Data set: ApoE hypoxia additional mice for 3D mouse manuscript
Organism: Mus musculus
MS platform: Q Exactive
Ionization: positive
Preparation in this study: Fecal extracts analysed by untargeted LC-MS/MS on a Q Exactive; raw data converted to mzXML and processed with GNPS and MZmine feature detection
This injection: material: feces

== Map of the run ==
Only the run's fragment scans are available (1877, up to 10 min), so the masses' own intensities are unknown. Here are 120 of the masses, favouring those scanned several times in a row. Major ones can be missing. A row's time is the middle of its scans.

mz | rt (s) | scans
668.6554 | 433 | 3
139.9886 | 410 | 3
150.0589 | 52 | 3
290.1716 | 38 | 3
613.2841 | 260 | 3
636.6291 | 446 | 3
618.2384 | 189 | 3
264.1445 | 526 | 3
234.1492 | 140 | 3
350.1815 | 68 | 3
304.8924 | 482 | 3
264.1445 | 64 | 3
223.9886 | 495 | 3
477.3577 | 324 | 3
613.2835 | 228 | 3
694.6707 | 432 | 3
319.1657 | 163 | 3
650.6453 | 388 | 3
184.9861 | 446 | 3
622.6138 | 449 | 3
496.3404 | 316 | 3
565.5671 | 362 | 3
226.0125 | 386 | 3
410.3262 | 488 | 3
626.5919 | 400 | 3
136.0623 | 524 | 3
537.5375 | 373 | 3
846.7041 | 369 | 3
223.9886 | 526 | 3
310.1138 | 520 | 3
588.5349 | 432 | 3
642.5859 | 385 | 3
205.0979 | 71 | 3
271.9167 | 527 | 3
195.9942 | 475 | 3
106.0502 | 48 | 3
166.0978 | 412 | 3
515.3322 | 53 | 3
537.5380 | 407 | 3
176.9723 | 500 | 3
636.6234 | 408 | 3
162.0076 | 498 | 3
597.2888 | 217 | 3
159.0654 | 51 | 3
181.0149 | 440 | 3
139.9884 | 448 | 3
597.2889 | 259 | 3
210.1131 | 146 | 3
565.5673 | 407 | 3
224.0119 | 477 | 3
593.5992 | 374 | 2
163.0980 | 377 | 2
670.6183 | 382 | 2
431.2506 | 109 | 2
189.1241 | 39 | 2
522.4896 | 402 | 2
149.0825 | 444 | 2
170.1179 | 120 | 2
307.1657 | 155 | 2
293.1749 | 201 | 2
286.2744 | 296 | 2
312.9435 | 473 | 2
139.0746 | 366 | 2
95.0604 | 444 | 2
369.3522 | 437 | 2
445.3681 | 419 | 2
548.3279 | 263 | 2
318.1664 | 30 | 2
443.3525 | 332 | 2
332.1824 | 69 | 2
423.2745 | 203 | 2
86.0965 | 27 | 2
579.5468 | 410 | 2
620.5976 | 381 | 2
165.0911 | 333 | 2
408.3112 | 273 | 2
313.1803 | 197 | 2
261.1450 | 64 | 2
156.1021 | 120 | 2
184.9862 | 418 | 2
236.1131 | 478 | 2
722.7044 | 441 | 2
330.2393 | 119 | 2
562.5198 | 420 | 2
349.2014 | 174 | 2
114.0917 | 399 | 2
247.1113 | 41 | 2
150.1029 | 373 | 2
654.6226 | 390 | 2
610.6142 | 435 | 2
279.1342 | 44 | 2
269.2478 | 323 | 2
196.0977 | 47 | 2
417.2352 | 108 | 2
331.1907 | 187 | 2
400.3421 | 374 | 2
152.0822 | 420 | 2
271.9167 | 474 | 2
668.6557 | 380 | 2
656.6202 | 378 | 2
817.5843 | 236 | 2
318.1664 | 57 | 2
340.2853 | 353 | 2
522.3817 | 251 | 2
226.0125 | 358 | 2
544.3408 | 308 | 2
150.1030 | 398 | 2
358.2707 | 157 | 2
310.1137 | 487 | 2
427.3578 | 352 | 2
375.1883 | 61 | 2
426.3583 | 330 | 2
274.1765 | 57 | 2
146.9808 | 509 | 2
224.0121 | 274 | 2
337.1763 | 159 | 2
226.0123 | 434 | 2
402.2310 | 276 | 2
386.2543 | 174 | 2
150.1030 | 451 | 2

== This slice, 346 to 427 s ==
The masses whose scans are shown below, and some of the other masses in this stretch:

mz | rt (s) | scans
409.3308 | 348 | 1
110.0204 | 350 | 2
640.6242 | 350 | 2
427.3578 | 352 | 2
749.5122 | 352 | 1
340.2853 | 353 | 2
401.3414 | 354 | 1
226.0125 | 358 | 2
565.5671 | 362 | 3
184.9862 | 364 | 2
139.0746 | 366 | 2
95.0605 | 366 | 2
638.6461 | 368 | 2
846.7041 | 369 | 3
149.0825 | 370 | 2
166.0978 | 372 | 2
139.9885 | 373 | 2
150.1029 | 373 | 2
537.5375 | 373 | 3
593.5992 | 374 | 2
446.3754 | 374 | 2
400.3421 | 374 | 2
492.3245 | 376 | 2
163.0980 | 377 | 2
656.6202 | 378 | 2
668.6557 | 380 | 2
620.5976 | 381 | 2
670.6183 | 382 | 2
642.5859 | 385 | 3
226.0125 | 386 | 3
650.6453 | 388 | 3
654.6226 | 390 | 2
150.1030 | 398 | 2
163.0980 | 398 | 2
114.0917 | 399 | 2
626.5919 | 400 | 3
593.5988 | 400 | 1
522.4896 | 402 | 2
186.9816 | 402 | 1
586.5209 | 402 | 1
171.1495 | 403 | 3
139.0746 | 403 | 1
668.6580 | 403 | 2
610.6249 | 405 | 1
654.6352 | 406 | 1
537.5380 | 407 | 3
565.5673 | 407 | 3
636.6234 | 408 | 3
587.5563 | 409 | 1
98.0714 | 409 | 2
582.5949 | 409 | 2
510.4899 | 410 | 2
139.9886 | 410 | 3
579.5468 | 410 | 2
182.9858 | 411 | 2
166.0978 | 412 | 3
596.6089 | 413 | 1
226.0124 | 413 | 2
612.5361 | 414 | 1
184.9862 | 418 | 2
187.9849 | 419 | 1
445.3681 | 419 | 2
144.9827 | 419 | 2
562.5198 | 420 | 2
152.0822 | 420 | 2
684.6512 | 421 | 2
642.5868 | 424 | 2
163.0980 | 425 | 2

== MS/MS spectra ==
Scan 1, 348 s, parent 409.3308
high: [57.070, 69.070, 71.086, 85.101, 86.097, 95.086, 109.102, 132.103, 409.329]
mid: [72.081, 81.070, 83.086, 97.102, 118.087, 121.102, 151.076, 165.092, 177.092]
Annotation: Small ions: 132.103 C6H14NO2+, 121.102 C9H13+, 118.087 C5H12NO2+, 109.102 C8H13+, 97.102 C7H13+, 95.086 C7H11+, 86.097 C5H12N+, 85.101 C6H13+, 83.086 C6H11+, 81.070 C6H9+, 72.081 C4H10N+, 71.086 C5H11+, 69.070 C5H9+, 57.070 C4H9+. Often a marker: 86.097 (leucine or isoleucine immonium); isomers are possible.

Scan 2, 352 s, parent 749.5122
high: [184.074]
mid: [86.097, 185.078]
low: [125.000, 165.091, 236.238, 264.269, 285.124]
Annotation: Small ions: 86.097 C5H12N+. Formula candidates: C45H69N2O7+ 0.22.

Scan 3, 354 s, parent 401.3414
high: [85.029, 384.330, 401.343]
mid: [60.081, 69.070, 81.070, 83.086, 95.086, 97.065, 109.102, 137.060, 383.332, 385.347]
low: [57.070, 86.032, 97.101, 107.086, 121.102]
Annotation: Likely formula C27H44O2 ([M+H]+, ion C27H45O2+). (p = 0.84). Class: Steroids and steroid derivatives.
Chance of each structure for C27H44O2 [M+H]+: 7-Oxocholesterol, CC(C)CCCC(C)C1CCC2C3C(=O)C=C4CC(O)CCC4(C)C3CCC12C 18%; C=C1CC(O)C(O)CC1=CC=C1CCCC2(C)C1CCC2C(C)CCCC(C)C 9%; CC(C)CCCC(C)C1CCC2C3CCC4CC(=O)C(=O)CC4(C)C3CCC12C 5%; CC(C)CCCC(C)C1CCC2C3C(=O)C=C4CCCC(O)C4(C)C3CCC12C 4%; CC(C)CCCC(C)C1CCC2C3CC(=O)C4=CC(O)CCC4(C)C3CCC12C (in silico) 3%; other 61%
Annotated peaks: 57.070 C4H9+; 69.070 C5H9+; 81.070 C6H9+; 83.086 C6H11+; 85.029 C4H5O2+; 95.086 C7H11+; 97.065 C6H9O+; 97.101 C7H13+; 107.086 C8H11+; 109.102 C8H13+; 121.102 C9H13+; 137.060 C8H9O2+; 383.332 C27H43O+ (H2O lost); 401.343 C27H45O2+ precursor

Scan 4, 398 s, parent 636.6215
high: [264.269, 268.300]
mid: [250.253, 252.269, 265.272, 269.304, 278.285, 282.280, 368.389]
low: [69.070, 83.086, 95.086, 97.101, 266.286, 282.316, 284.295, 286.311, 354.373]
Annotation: Small ions: 97.101 C7H13+, 95.086 C7H11+, 83.086 C6H11+, 69.070 C5H9+.

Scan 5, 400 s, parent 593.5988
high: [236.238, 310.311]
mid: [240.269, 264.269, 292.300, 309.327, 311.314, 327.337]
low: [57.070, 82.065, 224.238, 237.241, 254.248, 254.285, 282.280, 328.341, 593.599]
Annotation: [M+H]+ of C38H76N2O2; a weak lead is N-(2-aminoethyl)-N-octadecanoyloctadecanamide, CCCCCCCCCCCCCCCCCC(=O)N(CCN)C(=O)CCCCCCCCCCCCCCCCC or something close to it. (p = 0.67).
Annotated peaks: 224.238 C15H30N+; 236.238 C16H30N+; 240.269 C16H34N+; 254.248 C16H32NO+; 254.285 C17H36N+; 264.269 C18H34N+; 282.280 C18H36NO+; 292.300 C20H38N+; 309.327 C20H41N2+; 310.311 C20H40NO+; 327.337 C20H43N2O+; 593.599 C38H77N2O2+ precursor

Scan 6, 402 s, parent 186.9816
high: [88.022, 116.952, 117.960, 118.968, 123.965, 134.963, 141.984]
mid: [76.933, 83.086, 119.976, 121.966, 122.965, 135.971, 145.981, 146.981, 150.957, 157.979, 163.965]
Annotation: Reads as inorganic or metal-containing ion. (p = 0.80)

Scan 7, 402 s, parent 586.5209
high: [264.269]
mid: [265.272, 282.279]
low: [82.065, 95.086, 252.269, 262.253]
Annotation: Tentatively the lipid Cer 38:5;O2 (C38H67NO3, [M+H]+). (p = 0.55).
Annotated peaks: 82.065 C5H8N+; 252.269 C17H34N+; 262.253 C18H32N+; 264.269 C18H34N+; 282.279 C18H36NO+

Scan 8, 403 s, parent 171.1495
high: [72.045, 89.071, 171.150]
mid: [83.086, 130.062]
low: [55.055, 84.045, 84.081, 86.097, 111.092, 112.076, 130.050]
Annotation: Likely formula C9H18N2O ([M+H]+, ion C9H19N2O+). (p = 0.88).
Chance of each structure for C9H18N2O [M+H]+: 3-Cyclohexyl-1,1-dimethylurea, CN(C)C(=O)NC1CCCCC1 27%; other 73%
Annotated peaks: 55.055 C4H7+; 72.045 C3H6NO+ (C6H13N lost); 83.086 C6H11+ (C3H8N2O lost); 84.045 C4H6NO+ (C5H13N lost); 86.097 C5H12N+ (C4H7NO lost); 89.071 C3H9N2O+ (C6H10 lost); 171.150 C9H19N2O+ precursor

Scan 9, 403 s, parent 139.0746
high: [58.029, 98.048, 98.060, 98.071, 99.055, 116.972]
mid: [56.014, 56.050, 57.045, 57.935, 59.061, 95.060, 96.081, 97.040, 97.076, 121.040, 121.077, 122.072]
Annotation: Small ions: 122.072 C6H8N3+, 99.055 C4H7N2O+, 98.071 C4H8N3+, 98.060 C5H8NO+, 97.076 C5H9N2+, 97.040 C4H5N2O+, 95.060 C5H7N2+, 59.061 C2H7N2+.

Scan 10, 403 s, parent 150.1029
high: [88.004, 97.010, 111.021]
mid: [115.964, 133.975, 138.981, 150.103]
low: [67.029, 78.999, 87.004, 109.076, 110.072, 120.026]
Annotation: Best ion formula, uncertain: C8H12N3+. This spectrum alone may not be enough to confirm it. Some main peaks are unassigned, so the spectrum may be mixed.

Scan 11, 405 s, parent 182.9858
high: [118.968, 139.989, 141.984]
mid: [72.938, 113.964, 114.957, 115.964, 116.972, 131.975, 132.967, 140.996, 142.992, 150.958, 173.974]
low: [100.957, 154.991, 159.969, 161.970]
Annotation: Reads as inorganic or metal-containing ion. (p = 0.80)

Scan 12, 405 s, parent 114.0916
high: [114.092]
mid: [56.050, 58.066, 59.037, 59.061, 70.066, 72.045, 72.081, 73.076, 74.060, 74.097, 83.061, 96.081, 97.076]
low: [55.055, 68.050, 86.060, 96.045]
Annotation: Likely formula C6H11NO ([M+H]+, ion C6H12NO+). (p = 0.77).
Chance of each structure for C6H11NO [M+H]+: Caprolactam, OC1=NCCCCC1 48%; 3-iminohexan-2-one, CCCC(=N)C(C)=O 6%; other 46%
Annotated peaks: 55.055 C4H7+ (C2H5NO lost); 56.050 C3H6N+ (C3H6O lost); 58.066 C3H8N+ (C3H4O lost); 68.050 C4H6N+ (C2H6O lost); 70.066 C4H8N+ (C2H4O lost); 72.045 C3H6NO+ (C3H6 lost); 72.081 C4H10N+ (C2H2O lost); 74.060 C3H8NO+ (C3H4 lost); 86.060 C4H8NO+ (C2H4 lost); 96.081 C6H10N+ (H2O lost); 114.092 C6H12NO+ precursor

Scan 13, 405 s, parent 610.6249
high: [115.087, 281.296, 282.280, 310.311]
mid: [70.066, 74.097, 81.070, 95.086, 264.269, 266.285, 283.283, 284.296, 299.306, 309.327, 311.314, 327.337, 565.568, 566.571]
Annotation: Comes out with scan 5, and the two masses fit one molecule, C38H76N2O2, as [M+H]+ there and [M+NH4]+ here. So this ion is probably C38H80N3O2+.
Annotated peaks: 70.066 C4H8N+; 74.097 C4H12N+; 81.070 C6H9+; 95.086 C7H11+; 115.087 C5H11N2O+; 264.269 C18H34N+; 266.285 C18H36N+; 281.296 C18H37N2+; 282.280 C18H36NO+; 284.296 C18H38NO+; 299.306 C18H39N2O+; 309.327 C20H41N2+; 310.311 C20H40NO+; 327.337 C20H43N2O+; 565.568 C36H73N2O2+ (C2H7N lost)

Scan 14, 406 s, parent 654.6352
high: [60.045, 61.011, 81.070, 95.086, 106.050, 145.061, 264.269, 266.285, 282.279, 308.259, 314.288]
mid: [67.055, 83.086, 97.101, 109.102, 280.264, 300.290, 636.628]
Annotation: Small ions: 145.061 C5H9N2O3+, 109.102 C8H13+, 106.050 C3H8NO3+, 97.101 C7H13+, 95.086 C7H11+, 83.086 C6H11+, 81.070 C6H9+, 67.055 C5H7+, 60.045 C2H6NO+.

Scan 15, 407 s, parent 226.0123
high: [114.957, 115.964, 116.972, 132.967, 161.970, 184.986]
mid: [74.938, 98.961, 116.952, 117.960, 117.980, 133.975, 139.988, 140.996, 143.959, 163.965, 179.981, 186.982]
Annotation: Reads as inorganic or metal-containing ion. (p = 0.80)

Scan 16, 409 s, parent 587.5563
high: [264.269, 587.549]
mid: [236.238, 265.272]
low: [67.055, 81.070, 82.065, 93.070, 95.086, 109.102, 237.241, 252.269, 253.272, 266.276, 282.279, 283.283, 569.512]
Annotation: Small ions: 95.086 C7H11+, 82.065 C5H8N+, 81.070 C6H9+, 67.055 C5H7+.

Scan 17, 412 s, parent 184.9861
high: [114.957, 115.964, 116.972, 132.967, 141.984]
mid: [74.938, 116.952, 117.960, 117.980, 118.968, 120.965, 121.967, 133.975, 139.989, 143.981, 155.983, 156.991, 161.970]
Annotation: Reads as inorganic or metal-containing ion. (p = 0.80)

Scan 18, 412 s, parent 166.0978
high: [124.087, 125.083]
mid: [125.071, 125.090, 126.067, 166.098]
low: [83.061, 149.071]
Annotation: Likely formula C8H11N3O ([M+H]+, ion C8H12N3O+). (p = 0.89).
Chance of each structure for C8H11N3O [M+H]+: N-(2,5-dimethylpyrimidin-4-yl)acetamide, CC(=O)Nc1nc(C)ncc1C (in silico) 9%; CC(=O)Nc1cnc(C)nc1C (in silico) 4%; CC(=O)Nc1nc(C)cnc1C (in silico) 4%; other 83%
Annotated peaks: 83.061 C4H7N2+ (C4H5NO lost); 124.087 C6H10N3+ (C2H2O lost); 125.071 C6H9N2O+ (C2H3N lost); 126.067 C5H8N3O+ (C3H4 lost); 149.071 C8H9N2O+ (NH3 lost); 166.098 C8H12N3O+ precursor

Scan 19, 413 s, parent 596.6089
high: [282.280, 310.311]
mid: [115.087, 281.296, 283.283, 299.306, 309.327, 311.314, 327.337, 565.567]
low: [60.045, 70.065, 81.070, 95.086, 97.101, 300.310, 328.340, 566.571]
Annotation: Best ion formula, uncertain: C37H78N3O2+. (p = 0.53).
Chance of each structure for C37H74N2O2 [M+NH4]+: N-[2-(heptadecanoylamino)ethyl]octadecanamide, CCCCCCCCCCCCCCCCCC(=O)NCCNC(=O)CCCCCCCCCCCCCCCC 50%; other 50%
Annotated peaks: 60.045 C2H6NO+; 70.065 C4H8N+; 95.086 C7H11+; 115.087 C5H11N2O+; 281.296 C18H37N2+; 282.280 C18H36NO+; 299.306 C18H39N2O+; 309.327 C20H41N2+; 310.311 C20H40NO+; 327.337 C20H43N2O+; 565.567 C36H73N2O2+ (CH5N lost)

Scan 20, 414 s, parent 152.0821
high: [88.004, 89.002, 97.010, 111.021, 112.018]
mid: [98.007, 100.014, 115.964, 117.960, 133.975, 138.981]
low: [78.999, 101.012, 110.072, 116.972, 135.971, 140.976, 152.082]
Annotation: Best ion formula, uncertain: C7H10N3O+. A better scan would help confirm this. Some main peaks are unassigned, so the spectrum may be mixed.

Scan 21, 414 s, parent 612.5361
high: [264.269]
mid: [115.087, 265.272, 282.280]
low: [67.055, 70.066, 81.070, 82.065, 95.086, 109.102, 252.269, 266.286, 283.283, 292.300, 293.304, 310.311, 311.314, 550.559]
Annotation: Formula candidates: C40H70NO3+ 0.50. Assuming C40H70NO3+: peaks explained: 292.300 C20H38N+, 282.280 C18H36NO+, 264.269 C18H34N+, 252.269 C17H34N+, 95.086 C7H11+, 82.065 C5H8N+, 81.070 C6H9+, 70.066 C4H8N+.

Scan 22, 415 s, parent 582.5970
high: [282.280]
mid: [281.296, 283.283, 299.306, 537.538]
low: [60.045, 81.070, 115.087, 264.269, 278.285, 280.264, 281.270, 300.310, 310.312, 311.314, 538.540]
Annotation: [M+NH4]+ of C36H72N2O2; a weak lead is N-[2-(hexadecanoylamino)ethyl]octadecanamide, CCCCCCCCCCCCCCCCCC(=O)NCCNC(=O)CCCCCCCCCCCCCCC or something close to it. (p = 0.69).
Annotated peaks: 115.087 C5H11N2O+; 264.269 C18H34N+; 278.285 C19H36N+; 280.264 C18H34NO+; 281.296 C18H37N2+; 282.280 C18H36NO+; 299.306 C18H39N2O+; 310.312 C20H40NO+; 537.538 C34H69N2O2+ (C2H7N lost)

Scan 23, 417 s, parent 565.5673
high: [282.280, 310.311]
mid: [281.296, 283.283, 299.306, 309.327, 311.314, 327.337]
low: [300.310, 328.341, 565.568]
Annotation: Comes out with scan 22, and together they fit one molecule, C36H72N2O2, as [M+NH4]+ there and [M+H]+ here. Likely N-[2-(hexadecanoylamino)ethyl]octadecanamide, CCCCCCCCCCCCCCCCCC(=O)NCCNC(=O)CCCCCCCCCCCCCCC or a close isomer (C36H72N2O2, [M+H]+). (p = 0.73). Class: Fatty Acyls.
Annotated peaks: 281.296 C18H37N2+; 282.280 C18H36NO+; 299.306 C18H39N2O+; 309.327 C20H41N2+; 310.311 C20H40NO+; 327.337 C20H43N2O+; 565.568 C36H73N2O2+ precursor

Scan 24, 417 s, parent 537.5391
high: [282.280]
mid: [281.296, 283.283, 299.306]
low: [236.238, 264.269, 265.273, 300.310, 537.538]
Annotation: [M+H]+ of C34H68N2O2; a weak lead is N-[2-(hexadecanoylamino)ethyl]hexadecanamide, CCCCCCCCCCCCCCCC(=O)NCCNC(=O)CCCCCCCCCCCCCCC or something close to it. (p = 0.64). Class: Fatty Acyls.
Annotated peaks: 264.269 C18H34N+; 281.296 C18H37N2+; 282.280 C18H36NO+; 299.306 C18H39N2O+; 537.538 C34H69N2O2+ precursor

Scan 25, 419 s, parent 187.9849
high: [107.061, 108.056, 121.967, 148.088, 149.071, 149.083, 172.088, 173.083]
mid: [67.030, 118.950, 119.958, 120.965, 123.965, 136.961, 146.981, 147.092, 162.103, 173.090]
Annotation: Small ions: 67.030 C3H3N2+.

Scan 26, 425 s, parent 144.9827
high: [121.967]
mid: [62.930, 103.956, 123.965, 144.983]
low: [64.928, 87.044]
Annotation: Reads as inorganic or metal-containing ion. (p = 0.80)

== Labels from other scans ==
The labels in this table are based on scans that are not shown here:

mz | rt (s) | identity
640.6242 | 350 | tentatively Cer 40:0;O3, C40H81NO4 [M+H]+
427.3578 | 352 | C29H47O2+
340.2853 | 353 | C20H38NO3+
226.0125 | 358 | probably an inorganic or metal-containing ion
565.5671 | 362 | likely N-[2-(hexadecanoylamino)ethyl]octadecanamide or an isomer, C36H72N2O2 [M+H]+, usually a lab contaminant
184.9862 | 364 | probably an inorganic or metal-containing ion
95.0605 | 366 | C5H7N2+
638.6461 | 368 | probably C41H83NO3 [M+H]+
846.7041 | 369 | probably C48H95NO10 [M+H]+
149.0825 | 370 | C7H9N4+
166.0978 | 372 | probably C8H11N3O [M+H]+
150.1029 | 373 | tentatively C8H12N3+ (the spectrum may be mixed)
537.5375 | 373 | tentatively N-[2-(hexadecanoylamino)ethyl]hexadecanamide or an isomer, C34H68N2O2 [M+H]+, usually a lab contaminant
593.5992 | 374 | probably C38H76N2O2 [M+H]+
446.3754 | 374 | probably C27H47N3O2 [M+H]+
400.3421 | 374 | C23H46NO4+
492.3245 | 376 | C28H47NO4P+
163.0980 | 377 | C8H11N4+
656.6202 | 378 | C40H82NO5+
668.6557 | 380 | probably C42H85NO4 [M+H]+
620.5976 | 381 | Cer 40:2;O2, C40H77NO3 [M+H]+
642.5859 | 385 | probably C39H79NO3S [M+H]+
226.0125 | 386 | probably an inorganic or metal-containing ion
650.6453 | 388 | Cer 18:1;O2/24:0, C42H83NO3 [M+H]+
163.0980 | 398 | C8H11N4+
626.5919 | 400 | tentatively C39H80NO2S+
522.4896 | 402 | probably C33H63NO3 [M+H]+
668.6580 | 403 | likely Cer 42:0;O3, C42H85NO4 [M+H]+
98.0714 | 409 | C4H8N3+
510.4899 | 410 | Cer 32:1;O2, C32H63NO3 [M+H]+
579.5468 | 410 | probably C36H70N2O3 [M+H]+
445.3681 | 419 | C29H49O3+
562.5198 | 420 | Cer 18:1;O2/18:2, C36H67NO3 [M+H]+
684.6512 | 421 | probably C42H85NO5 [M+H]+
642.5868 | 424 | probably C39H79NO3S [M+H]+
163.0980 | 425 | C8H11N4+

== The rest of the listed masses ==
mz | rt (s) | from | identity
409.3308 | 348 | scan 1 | unassigned
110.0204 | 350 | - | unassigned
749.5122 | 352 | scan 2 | unassigned
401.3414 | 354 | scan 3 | probably C27H44O2 [M+H]+
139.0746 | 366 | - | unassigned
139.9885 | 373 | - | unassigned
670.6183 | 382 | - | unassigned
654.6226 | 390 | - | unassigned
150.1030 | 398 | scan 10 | tentatively C8H12N3+ (the spectrum may be mixed)
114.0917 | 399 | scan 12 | probably C6H11NO [M+H]+
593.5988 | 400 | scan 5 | tentatively N-(2-aminoethyl)-N-octadecanoyloctadecanamide or an isomer, C38H76N2O2 [M+H]+
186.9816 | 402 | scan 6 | probably an inorganic or metal-containing ion
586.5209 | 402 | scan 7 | tentatively Cer 38:5;O2, C38H67NO3 [M+H]+
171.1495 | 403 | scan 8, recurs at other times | probably C9H18N2O [M+H]+ (perhaps background, or a peak's tail)
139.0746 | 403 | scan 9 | unassigned
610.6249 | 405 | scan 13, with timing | probably [M+NH4]+ of the molecule that gives 593.5988 (C38H76N2O2)
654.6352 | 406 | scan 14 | unassigned
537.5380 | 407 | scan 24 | tentatively N-[2-(hexadecanoylamino)ethyl]hexadecanamide or an isomer, C34H68N2O2 [M+H]+, usually a lab contaminant
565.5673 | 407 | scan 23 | likely N-[2-(hexadecanoylamino)ethyl]octadecanamide or an isomer, C36H72N2O2 [M+H]+, usually a lab contaminant
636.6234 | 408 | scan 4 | unassigned
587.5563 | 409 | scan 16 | unassigned
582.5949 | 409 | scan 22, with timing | probably [M+NH4]+ of the molecule that gives 565.5673 (likely N-[2-(hexadecanoylamino)ethyl]octadecanamide or an isomer), usually a lab contaminant
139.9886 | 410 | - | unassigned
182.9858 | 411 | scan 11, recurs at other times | probably an inorganic or metal-containing ion (perhaps background, or a peak's tail)
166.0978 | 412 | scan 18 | probably C8H11N3O [M+H]+
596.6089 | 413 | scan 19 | tentatively C37H78N3O2+
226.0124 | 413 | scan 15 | probably an inorganic or metal-containing ion
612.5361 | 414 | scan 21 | unassigned
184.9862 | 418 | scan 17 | probably an inorganic or metal-containing ion
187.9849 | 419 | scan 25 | unassigned
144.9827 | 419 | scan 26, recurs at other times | probably an inorganic or metal-containing ion (perhaps background, or a peak's tail)
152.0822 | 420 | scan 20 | tentatively C7H10N3O+ (the spectrum may be mixed)

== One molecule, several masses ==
- At 400 s, 2 masses probably come from one molecule, tentatively N-(2-aminoethyl)-N-octadecanoyloctadecanamide or an isomer (C38H76N2O2): 593.5988 [M+H]+ and 610.6249 [M+NH4]+.
- At 407 s, 2 masses probably come from one molecule, likely N-[2-(hexadecanoylamino)ethyl]octadecanamide or an isomer (C36H72N2O2), usually a lab contaminant: 565.5673 [M+H]+ and 582.5949 [M+NH4]+.